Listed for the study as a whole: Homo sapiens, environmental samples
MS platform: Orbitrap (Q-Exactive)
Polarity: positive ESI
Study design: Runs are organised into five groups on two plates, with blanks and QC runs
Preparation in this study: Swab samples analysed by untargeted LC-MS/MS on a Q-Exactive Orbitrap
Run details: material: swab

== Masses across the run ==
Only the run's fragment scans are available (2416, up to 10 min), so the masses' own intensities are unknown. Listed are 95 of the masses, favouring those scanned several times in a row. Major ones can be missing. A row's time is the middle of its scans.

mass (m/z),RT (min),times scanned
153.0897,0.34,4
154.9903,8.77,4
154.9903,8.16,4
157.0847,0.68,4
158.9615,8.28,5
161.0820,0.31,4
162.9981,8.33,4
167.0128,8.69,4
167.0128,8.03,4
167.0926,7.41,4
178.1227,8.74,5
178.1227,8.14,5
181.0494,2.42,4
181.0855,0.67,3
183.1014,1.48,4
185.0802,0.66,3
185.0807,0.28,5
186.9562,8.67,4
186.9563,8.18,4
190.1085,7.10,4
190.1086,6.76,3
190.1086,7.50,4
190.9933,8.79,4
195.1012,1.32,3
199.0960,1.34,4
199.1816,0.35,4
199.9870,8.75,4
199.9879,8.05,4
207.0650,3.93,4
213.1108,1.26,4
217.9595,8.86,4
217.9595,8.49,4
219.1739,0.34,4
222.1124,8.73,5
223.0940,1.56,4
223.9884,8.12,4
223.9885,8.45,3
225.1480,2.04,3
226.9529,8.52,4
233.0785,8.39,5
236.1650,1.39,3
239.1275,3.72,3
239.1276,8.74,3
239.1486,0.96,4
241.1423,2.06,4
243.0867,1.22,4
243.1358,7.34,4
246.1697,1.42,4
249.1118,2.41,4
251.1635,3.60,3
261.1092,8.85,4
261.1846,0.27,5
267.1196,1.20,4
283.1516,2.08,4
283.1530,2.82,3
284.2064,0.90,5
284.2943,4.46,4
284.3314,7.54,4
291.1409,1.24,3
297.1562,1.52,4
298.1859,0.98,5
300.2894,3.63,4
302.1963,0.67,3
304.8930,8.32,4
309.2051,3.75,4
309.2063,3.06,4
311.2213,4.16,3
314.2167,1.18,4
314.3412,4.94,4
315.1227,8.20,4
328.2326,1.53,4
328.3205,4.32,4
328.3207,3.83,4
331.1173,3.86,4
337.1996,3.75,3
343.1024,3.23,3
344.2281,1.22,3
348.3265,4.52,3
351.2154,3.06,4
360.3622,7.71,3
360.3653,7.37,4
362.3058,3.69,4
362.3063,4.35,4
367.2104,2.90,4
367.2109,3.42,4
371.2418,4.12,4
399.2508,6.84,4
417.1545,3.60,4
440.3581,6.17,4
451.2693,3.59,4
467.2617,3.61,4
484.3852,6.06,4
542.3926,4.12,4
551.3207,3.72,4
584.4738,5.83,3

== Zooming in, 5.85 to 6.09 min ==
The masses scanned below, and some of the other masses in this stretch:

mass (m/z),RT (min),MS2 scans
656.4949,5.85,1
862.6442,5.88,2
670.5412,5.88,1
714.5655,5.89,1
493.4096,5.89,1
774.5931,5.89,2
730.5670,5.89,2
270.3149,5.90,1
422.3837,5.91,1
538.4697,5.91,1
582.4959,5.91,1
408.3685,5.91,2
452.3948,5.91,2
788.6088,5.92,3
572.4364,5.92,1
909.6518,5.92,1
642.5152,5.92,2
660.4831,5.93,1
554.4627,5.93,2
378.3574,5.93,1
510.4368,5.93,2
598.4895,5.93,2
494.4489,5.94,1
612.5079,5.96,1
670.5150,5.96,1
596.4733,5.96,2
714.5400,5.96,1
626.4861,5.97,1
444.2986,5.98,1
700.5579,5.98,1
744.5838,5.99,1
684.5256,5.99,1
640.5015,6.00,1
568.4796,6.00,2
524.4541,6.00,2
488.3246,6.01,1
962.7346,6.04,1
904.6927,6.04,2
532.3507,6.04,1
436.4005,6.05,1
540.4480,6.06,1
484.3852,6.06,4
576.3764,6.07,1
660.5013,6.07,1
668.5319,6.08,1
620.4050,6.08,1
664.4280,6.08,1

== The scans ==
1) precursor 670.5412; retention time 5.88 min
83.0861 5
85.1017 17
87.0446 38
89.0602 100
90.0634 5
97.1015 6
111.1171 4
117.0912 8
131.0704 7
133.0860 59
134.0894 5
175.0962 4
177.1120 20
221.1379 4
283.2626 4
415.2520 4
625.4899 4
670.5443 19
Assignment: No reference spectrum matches. No confident formula. Low-mass fragments fit 117.0912 C6H13O2+, 97.1015 C7H13+, 89.0602 C4H9O2+, 87.0446 C4H7O2+, 85.1017 C6H13+. Often a marker: 89.0602 (polyethylene glycol unit); isomers are possible.

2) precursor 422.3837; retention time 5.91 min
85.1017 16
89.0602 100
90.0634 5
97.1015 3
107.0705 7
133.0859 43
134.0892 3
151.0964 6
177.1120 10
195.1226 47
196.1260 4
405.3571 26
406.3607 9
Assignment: Tentatively 2-[2-[2-(2-pentadecoxyethoxy)ethoxy]ethoxy]ethanol, CCCCCCCCCCCCCCCOCCOCCOCCOCCO or a related isomer (C23H48O5, [M+NH4]+). Likely class: Organooxygen compounds.
Peak formulas, by exact mass: 85.1017 C6H13+; 107.0705 C4H11O3+; 151.0964 C6H15O4+; 195.1226 C8H19O5+; 405.3571 C23H49O5+

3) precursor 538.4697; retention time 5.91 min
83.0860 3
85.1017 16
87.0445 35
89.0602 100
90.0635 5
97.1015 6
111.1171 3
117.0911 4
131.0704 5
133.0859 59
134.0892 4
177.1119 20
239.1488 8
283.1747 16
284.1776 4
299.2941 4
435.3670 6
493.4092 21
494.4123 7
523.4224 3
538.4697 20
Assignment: Likely formula C29H60O7 ([M+NH4]+, ion C29H64NO7+). This scan alone may not settle the call.
Peak formulas, by exact mass: 85.1017 C6H13+; 87.0445 C4H7O2+; 97.1015 C7H13+; 131.0704 C6H11O3+; 239.1488 C10H23O6+; 283.1747 C12H27O7+; 435.3670 C24H51O6+; 493.4092 C27H57O7+; 538.4697 C29H64NO7+ precursor

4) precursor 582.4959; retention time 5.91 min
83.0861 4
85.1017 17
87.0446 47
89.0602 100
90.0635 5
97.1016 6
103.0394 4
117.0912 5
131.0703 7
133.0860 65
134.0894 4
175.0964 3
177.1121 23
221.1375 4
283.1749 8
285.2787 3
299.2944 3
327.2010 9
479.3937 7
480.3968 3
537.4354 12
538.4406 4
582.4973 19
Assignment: Likely formula C31H64O8 ([M+NH4]+, ion C31H68NO8+).
Peak formulas, by exact mass: 83.0861 C6H11+; 85.1017 C6H13+; 87.0446 C4H7O2+; 97.1016 C7H13+; 103.0394 C4H7O3+; 117.0912 C6H13O2+; 131.0703 C6H11O3+; 283.1749 C12H27O7+; 327.2010 C14H31O8+; 479.3937 C26H55O7+; 537.4354 C29H61O8+; 582.4973 C31H68NO8+ precursor
Ranked candidates for C31H64O8 [M+NH4]+: CCCCCCCCCCCCCCCCCOCCOCCOCCOCCOCCOCCOCCO (0.46); not listed (0.54)

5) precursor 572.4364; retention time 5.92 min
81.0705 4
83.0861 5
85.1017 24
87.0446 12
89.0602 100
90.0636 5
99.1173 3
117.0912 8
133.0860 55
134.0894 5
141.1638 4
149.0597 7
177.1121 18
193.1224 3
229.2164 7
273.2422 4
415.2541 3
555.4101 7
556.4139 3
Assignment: Tentatively CCCCCCCCCCOCCOCCOCCOCCOCCOCCOCCOCCOCCO or a related isomer (C28H58O10, [M+NH4]+). Likely class: Organooxygen compounds.
Peak formulas, by exact mass: 81.0705 C6H9+; 83.0861 C6H11+; 85.1017 C6H13+; 87.0446 C4H7O2+; 89.0602 C4H9O2+; 117.0912 C6H13O2+; 149.0597 C9H9O2+; 177.1121 C8H17O4+; 229.2164 C14H29O2+; 273.2422 C16H33O3+; 555.4101 C28H59O10+
Ranked candidates for C28H58O10 [M+NH4]+: CCCCCCCCCCOCCOCCOCCOCCOCCOCCOCCOCCOCCO (0.31); CC(C)CCCCCCCOCCOCCOCCOCCOCCOCCOCCOCCOCCO (0.04); not listed (0.65)

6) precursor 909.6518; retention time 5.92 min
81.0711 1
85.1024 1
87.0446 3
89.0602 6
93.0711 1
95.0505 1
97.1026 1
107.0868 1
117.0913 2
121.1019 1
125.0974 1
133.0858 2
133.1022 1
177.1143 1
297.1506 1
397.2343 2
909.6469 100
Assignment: Tentative composition C46H94NaO15+. Another ion of the same compound would help confirm this.
Peak formulas, by exact mass: 87.0446 C4H7O2+; 89.0602 C4H9O2+; 117.0913 C6H13O2+; 121.1019 C9H13+; 909.6469 C46H94NaO15+ precursor

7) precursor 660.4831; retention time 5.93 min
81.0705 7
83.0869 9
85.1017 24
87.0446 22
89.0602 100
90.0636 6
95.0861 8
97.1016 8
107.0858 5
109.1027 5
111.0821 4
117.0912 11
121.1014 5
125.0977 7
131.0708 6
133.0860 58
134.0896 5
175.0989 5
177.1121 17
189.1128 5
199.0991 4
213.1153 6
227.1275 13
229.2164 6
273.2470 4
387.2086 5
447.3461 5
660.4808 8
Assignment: Tentatively CCCCCCCCCCOCCOCCOCCOCCOCCOCCOCCOCCOCCOCCOCCO or a related isomer (C32H66O12, [M+NH4]+). Likely class: Organooxygen compounds.
Peak formulas, by exact mass: 81.0705 C6H9+; 85.1017 C6H13+; 87.0446 C4H7O2+; 89.0602 C4H9O2+; 95.0861 C7H11+; 97.1016 C7H13+; 107.0858 C8H11+; 117.0912 C6H13O2+; 121.1014 C9H13+; 131.0708 C6H11O3+; 177.1121 C8H17O4+; 189.1128 C9H17O4+; 227.1275 C12H19O4+; 229.2164 C14H29O2+
Ranked candidates for C32H66O12 [M+NH4]+: CCCCCCCCCCOCCOCCOCCOCCOCCOCCOCCOCCOCCOCCOCCO (0.20); not listed (0.80)

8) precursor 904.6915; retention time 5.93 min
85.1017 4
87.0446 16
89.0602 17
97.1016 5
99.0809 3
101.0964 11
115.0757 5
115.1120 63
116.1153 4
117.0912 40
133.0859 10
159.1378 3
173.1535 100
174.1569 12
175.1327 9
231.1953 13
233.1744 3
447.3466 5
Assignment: Tentative composition C46H98NO15+. Likely class: Organooxygen compounds.
Peak formulas, by exact mass: 87.0446 C4H7O2+; 89.0602 C4H9O2+; 97.1016 C7H13+; 101.0964 C6H13O+; 115.0757 C6H11O2+; 115.1120 C7H15O+; 117.0912 C6H13O2+; 173.1535 C10H21O2+; 175.1327 C9H19O3+; 231.1953 C13H27O3+; 447.3466 C28H47O4+
Ranked candidates for C46H94O15 [M+NH4]+: CCCCOCC(C)OCC(C)OCC(C)OCC(C)OCC(C)OCC(C)OCC(C)OCC(C)OCC(C)OCC(C)OCC(C)OCC(C)OCC(C)OCC(C)O (0.43); CCCCOC(C)COC(C)COC(C)COC(C)COC(C)COC(C)COC(C)COC(C)COC(C)COC(C)COC(C)COC(C)COC(C)COC(C)CO (0.09); not listed (0.48)

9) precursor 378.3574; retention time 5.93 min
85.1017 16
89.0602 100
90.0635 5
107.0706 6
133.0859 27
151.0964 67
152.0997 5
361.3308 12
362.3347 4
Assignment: Tentatively 2-[2-(2-pentadecoxyethoxy)ethoxy]ethanol, CCCCCCCCCCCCCCCOCCOCCOCCO or a related isomer (C21H44O4, [M+NH4]+). Likely class: Organooxygen compounds.
Peak formulas, by exact mass: 85.1017 C6H13+; 107.0706 C4H11O3+; 151.0964 C6H15O4+; 361.3308 C21H45O4+

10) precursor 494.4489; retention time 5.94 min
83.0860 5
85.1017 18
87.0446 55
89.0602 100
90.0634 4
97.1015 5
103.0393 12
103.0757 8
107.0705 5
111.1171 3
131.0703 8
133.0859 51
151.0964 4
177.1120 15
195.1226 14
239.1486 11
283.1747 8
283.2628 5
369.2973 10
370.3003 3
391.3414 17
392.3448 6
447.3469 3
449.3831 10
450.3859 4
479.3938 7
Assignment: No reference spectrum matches. No confident formula. Low-mass fragments fit 103.0757 C5H11O2+, 103.0393 C4H7O3+, 97.1015 C7H13+, 89.0602 C4H9O2+, 87.0446 C4H7O2+, 85.1017 C6H13+. Often a marker: 89.0602 (polyethylene glycol unit); isomers are possible.

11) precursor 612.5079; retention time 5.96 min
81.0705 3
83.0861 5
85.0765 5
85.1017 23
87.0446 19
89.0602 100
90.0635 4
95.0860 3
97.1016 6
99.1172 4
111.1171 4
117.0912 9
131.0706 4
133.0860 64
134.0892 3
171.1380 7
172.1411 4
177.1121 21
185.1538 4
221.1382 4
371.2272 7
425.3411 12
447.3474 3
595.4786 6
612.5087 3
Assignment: Tentatively CCCCCCCCCCCCCCCCOCCOCCOCCOCCOCCOCCOCCOCCO or a related isomer (C32H66O9, [M+NH4]+). Likely class: Organooxygen compounds.
Peak formulas, by exact mass: 83.0861 C6H11+; 85.1017 C6H13+; 87.0446 C4H7O2+; 97.1016 C7H13+; 111.1171 C8H15+; 117.0912 C6H13O2+; 171.1380 C10H19O2+; 185.1538 C11H21O2+; 371.2272 C16H35O9+; 595.4786 C32H67O9+; 612.5087 C32H70NO9+ precursor

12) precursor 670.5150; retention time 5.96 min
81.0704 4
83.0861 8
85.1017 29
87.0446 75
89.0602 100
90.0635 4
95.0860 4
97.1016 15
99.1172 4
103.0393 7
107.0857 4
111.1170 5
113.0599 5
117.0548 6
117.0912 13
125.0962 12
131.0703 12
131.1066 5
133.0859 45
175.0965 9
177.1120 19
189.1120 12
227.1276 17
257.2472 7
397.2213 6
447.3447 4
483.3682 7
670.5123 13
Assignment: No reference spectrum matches. No confident formula. Low-mass fragments fit 117.0912 C6H13O2+, 117.0548 C5H9O3+, 113.0599 C6H9O2+, 111.1170 C8H15+, 103.0393 C4H7O3+, 97.1016 C7H13+, 89.0602 C4H9O2+, 87.0446 C4H7O2+, 85.1017 C6H13+, 83.0861 C6H11+. Often a marker: 89.0602 (polyethylene glycol unit); isomers are possible.

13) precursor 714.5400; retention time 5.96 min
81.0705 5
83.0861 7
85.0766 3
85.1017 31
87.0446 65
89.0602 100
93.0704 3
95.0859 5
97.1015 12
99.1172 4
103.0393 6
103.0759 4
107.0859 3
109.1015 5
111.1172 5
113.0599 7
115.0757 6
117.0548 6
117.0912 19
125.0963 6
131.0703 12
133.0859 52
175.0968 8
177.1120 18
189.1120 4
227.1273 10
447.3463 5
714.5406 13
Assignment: Tentative composition C36H76NO12+. This scan alone may not settle the call.
Peak formulas, by exact mass: 81.0705 C6H9+; 83.0861 C6H11+; 85.1017 C6H13+; 87.0446 C4H7O2+; 89.0602 C4H9O2+; 95.0859 C7H11+; 97.1015 C7H13+; 103.0393 C4H7O3+; 103.0759 C5H11O2+; 109.1015 C8H13+; 111.1172 C8H15+; 113.0599 C6H9O2+; 115.0757 C6H11O2+; 117.0548 C5H9O3+; 117.0912 C6H13O2+; 125.0963 C8H13O+; 131.0703 C6H11O3+; 175.0968 C8H15O4+; 177.1120 C8H17O4+; 189.1120 C9H17O4+; 227.1273 C12H19O4+; 714.5406 C36H76NO12+ precursor
Ranked candidates for C36H72O12 [M+NH4]+: CCCCCCCCCCCCCCCCOCCOCCOCCOCCOCCOCCOCCOCCOCCOCC(=O)O (0.28); not listed (0.72)

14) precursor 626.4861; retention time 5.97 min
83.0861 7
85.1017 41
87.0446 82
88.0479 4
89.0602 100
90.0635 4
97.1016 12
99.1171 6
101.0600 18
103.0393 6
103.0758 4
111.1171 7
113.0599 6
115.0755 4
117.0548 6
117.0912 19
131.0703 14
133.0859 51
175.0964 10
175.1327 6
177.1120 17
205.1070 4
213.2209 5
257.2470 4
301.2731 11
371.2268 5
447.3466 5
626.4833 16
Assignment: Tentatively CCCCCCCCCCCCCCCCOCCOCCOCCOCCOCCOCCOCCOCC(=O)O or a related isomer (C32H64O10, [M+NH4]+). Likely class: Carboxylic acids and derivatives.
Peak formulas, by exact mass: 83.0861 C6H11+; 85.1017 C6H13+; 87.0446 C4H7O2+; 89.0602 C4H9O2+; 97.1016 C7H13+; 99.1171 C7H15+; 101.0600 C5H9O2+; 103.0393 C4H7O3+; 111.1171 C8H15+; 113.0599 C6H9O2+; 115.0755 C6H11O2+; 117.0548 C5H9O3+; 117.0912 C6H13O2+; 131.0703 C6H11O3+; 175.0964 C8H15O4+; 175.1327 C9H19O3+; 177.1120 C8H17O4+; 213.2209 C14H29O+; 301.2731 C18H37O3+; 371.2268 C16H35O9+; 626.4833 C32H68NO10+ precursor

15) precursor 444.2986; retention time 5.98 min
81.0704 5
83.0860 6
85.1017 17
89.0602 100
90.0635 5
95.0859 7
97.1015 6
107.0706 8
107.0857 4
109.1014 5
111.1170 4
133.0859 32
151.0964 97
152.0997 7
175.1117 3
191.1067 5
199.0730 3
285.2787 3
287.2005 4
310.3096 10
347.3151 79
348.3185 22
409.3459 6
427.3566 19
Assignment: Likely 2-[2-(2-tetradecoxyethoxy)ethoxy]ethyl hydrogen sulfate, CCCCCCCCCCCCCCOCCOCCOCCOS(=O)(=O)O or a close isomer (C20H42O7S, [M+NH4]+). Likely class: Organic sulfuric acids and derivatives.
Peak formulas, by exact mass: 81.0704 C6H9+; 83.0860 C6H11+; 85.1017 C6H13+; 89.0602 C4H9O2+; 95.0859 C7H11+; 97.1015 C7H13+; 107.0706 C4H11O3+; 107.0857 C8H11+; 109.1014 C8H13+; 151.0964 C6H15O4+; 191.1067 C12H15O2+; 347.3151 C20H43O4+

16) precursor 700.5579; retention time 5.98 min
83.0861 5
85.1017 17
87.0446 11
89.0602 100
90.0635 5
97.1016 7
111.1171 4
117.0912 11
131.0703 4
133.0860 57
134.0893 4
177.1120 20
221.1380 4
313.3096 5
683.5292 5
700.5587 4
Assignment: Tentatively CCCCCCCCCCCCCCCCOCCOCCOCCOCCOCCOCCOCCOCCOCCOCCO or a related isomer (C36H74O11, [M+NH4]+). Likely class: Organooxygen compounds.
Peak formulas, by exact mass: 83.0861 C6H11+; 85.1017 C6H13+; 87.0446 C4H7O2+; 89.0602 C4H9O2+; 97.1016 C7H13+; 117.0912 C6H13O2+; 131.0703 C6H11O3+; 177.1120 C8H17O4+; 313.3096 C20H41O2+; 683.5292 C36H75O11+; 700.5587 C36H78NO11+ precursor

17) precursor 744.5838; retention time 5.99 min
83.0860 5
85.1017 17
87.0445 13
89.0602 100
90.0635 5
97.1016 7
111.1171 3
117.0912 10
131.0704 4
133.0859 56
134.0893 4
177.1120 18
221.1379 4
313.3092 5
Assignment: Tentatively CCCCCCCCCCCCCCCCOCCOCCOCCOCCOCCOCCOCCOCCOCCOCCOCCO or a related isomer (C38H78O12, [M+NH4]+). Likely class: Organooxygen compounds.
Peak formulas, by exact mass: 83.0860 C6H11+; 85.1017 C6H13+; 87.0445 C4H7O2+; 89.0602 C4H9O2+; 97.1016 C7H13+; 117.0912 C6H13O2+; 131.0704 C6H11O3+; 177.1120 C8H17O4+; 313.3092 C20H41O2+

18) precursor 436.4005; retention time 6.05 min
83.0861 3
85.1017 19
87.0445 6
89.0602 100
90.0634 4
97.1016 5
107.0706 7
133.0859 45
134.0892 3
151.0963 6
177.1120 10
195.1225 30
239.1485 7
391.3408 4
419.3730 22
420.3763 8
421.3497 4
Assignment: Likely formula C24H50O5 ([M+NH4]+, ion C24H54NO5+).
Peak formulas, by exact mass: 85.1017 C6H13+; 87.0445 C4H7O2+; 97.1016 C7H13+; 107.0706 C4H11O3+; 151.0963 C6H15O4+; 195.1225 C8H19O5+; 419.3730 C24H51O5+
Ranked candidates for C24H50O5 [M+NH4]+: 2-[2-[2-(2-hexadecoxyethoxy)ethoxy]ethoxy]ethanol, CCCCCCCCCCCCCCCCOCCOCCOCCOCCO (0.50); not listed (0.50)

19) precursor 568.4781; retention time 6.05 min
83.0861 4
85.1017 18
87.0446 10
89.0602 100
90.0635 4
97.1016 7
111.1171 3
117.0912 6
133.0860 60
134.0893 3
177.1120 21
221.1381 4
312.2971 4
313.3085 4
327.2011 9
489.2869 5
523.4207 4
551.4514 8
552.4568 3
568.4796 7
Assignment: Tentatively CCCCCCCCCCCCCCCCOCCOCCOCCOCCOCCOCCOCCO or a related isomer (C30H62O8, [M+NH4]+). Likely class: Organooxygen compounds.
Peak formulas, by exact mass: 83.0861 C6H11+; 85.1017 C6H13+; 87.0446 C4H7O2+; 97.1016 C7H13+; 117.0912 C6H13O2+; 327.2011 C14H31O8+; 551.4514 C30H63O8+; 568.4796 C30H66NO8+ precursor

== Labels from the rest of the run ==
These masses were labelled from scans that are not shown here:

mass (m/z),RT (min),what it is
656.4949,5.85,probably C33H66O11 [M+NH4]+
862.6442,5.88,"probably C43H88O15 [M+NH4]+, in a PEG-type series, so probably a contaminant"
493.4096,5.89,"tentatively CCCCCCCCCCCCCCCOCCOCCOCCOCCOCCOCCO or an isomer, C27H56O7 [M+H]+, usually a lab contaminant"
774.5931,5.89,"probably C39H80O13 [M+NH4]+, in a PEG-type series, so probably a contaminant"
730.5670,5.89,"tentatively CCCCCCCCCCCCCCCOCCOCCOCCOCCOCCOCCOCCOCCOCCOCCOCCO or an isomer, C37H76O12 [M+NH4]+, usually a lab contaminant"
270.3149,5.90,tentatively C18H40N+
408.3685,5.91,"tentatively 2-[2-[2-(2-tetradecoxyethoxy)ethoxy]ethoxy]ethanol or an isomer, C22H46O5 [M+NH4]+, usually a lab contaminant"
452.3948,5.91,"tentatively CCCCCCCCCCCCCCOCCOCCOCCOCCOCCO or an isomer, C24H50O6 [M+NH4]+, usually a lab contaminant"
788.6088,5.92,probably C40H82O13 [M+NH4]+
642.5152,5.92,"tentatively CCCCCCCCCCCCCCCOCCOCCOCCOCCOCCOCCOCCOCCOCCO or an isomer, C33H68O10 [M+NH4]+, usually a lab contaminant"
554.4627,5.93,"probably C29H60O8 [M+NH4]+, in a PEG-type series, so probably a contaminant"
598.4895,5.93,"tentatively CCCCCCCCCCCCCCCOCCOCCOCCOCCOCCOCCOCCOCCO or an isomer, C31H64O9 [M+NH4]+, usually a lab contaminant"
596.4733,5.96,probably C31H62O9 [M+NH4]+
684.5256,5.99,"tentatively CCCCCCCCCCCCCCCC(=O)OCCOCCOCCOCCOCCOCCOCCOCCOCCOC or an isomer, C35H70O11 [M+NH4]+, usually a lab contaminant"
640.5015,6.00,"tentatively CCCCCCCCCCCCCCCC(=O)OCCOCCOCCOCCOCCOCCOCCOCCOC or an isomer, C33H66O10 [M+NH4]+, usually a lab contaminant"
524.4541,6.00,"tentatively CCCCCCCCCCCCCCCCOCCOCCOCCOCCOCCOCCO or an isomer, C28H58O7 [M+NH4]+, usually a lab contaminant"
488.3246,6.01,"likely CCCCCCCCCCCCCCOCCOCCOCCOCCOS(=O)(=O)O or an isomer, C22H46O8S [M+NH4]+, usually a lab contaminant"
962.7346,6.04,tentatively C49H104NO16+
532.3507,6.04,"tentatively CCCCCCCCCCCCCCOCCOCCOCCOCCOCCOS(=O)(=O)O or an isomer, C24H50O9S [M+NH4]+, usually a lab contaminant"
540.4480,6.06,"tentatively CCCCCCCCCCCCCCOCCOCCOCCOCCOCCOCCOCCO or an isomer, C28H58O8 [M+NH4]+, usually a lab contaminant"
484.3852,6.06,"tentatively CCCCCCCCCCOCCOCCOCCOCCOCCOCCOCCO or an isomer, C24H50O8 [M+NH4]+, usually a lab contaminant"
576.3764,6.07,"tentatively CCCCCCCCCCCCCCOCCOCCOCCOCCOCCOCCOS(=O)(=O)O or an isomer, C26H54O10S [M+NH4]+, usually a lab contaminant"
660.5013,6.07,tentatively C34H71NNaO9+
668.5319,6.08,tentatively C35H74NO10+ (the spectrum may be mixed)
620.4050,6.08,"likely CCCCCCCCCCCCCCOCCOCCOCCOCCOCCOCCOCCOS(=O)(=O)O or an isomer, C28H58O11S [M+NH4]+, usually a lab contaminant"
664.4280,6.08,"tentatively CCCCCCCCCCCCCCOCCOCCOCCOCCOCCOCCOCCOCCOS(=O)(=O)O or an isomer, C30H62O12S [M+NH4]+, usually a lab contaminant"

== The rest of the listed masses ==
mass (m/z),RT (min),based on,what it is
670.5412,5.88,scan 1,not assigned
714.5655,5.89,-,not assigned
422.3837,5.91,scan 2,"tentatively 2-[2-[2-(2-pentadecoxyethoxy)ethoxy]ethoxy]ethanol or an isomer, C23H48O5 [M+NH4]+, usually a lab contaminant"
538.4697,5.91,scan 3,probably C29H60O7 [M+NH4]+
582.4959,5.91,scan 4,probably C31H64O8 [M+NH4]+
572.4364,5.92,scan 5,"tentatively CCCCCCCCCCOCCOCCOCCOCCOCCOCCOCCOCCOCCO or an isomer, C28H58O10 [M+NH4]+, usually a lab contaminant"
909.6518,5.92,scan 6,tentatively C46H94NaO15+
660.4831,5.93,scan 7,"tentatively CCCCCCCCCCOCCOCCOCCOCCOCCOCCOCCOCCOCCOCCOCCO or an isomer, C32H66O12 [M+NH4]+, usually a lab contaminant"
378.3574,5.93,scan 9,"tentatively 2-[2-(2-pentadecoxyethoxy)ethoxy]ethanol or an isomer, C21H44O4 [M+NH4]+, usually a lab contaminant"
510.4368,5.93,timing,"probably [M+NH4]+ of the molecule that gives 493.4096 (tentatively CCCCCCCCCCCCCCCOCCOCCOCCOCCOCCOCCO or an isomer), usually a lab contaminant"
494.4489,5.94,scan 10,not assigned
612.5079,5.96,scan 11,"tentatively CCCCCCCCCCCCCCCCOCCOCCOCCOCCOCCOCCOCCOCCO or an isomer, C32H66O9 [M+NH4]+, usually a lab contaminant"
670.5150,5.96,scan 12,not assigned
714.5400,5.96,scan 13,tentatively C36H76NO12+
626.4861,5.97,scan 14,"tentatively CCCCCCCCCCCCCCCCOCCOCCOCCOCCOCCOCCOCCOCC(=O)O or an isomer, C32H64O10 [M+NH4]+, usually a lab contaminant"
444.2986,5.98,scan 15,"likely 2-[2-(2-tetradecoxyethoxy)ethoxy]ethyl hydrogen sulfate or an isomer, C20H42O7S [M+NH4]+, usually a lab contaminant"
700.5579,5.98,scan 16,"tentatively CCCCCCCCCCCCCCCCOCCOCCOCCOCCOCCOCCOCCOCCOCCOCCO or an isomer, C36H74O11 [M+NH4]+, usually a lab contaminant"
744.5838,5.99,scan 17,"tentatively CCCCCCCCCCCCCCCCOCCOCCOCCOCCOCCOCCOCCOCCOCCOCCOCCO or an isomer, C38H78O12 [M+NH4]+, usually a lab contaminant"
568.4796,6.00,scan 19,"tentatively CCCCCCCCCCCCCCCCOCCOCCOCCOCCOCCOCCOCCO or an isomer, C30H62O8 [M+NH4]+, usually a lab contaminant"
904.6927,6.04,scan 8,"tentatively C46H98NO15+, in a PEG-type series, so probably a contaminant"
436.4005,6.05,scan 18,probably C24H50O5 [M+NH4]+

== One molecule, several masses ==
- At 5.89 min, 2 masses probably come from one molecule, tentatively CCCCCCCCCCCCCCCOCCOCCOCCOCCOCCOCCO or an isomer (C27H56O7), usually a lab contaminant: 493.4096 [M+H]+ and 510.4368 [M+NH4]+.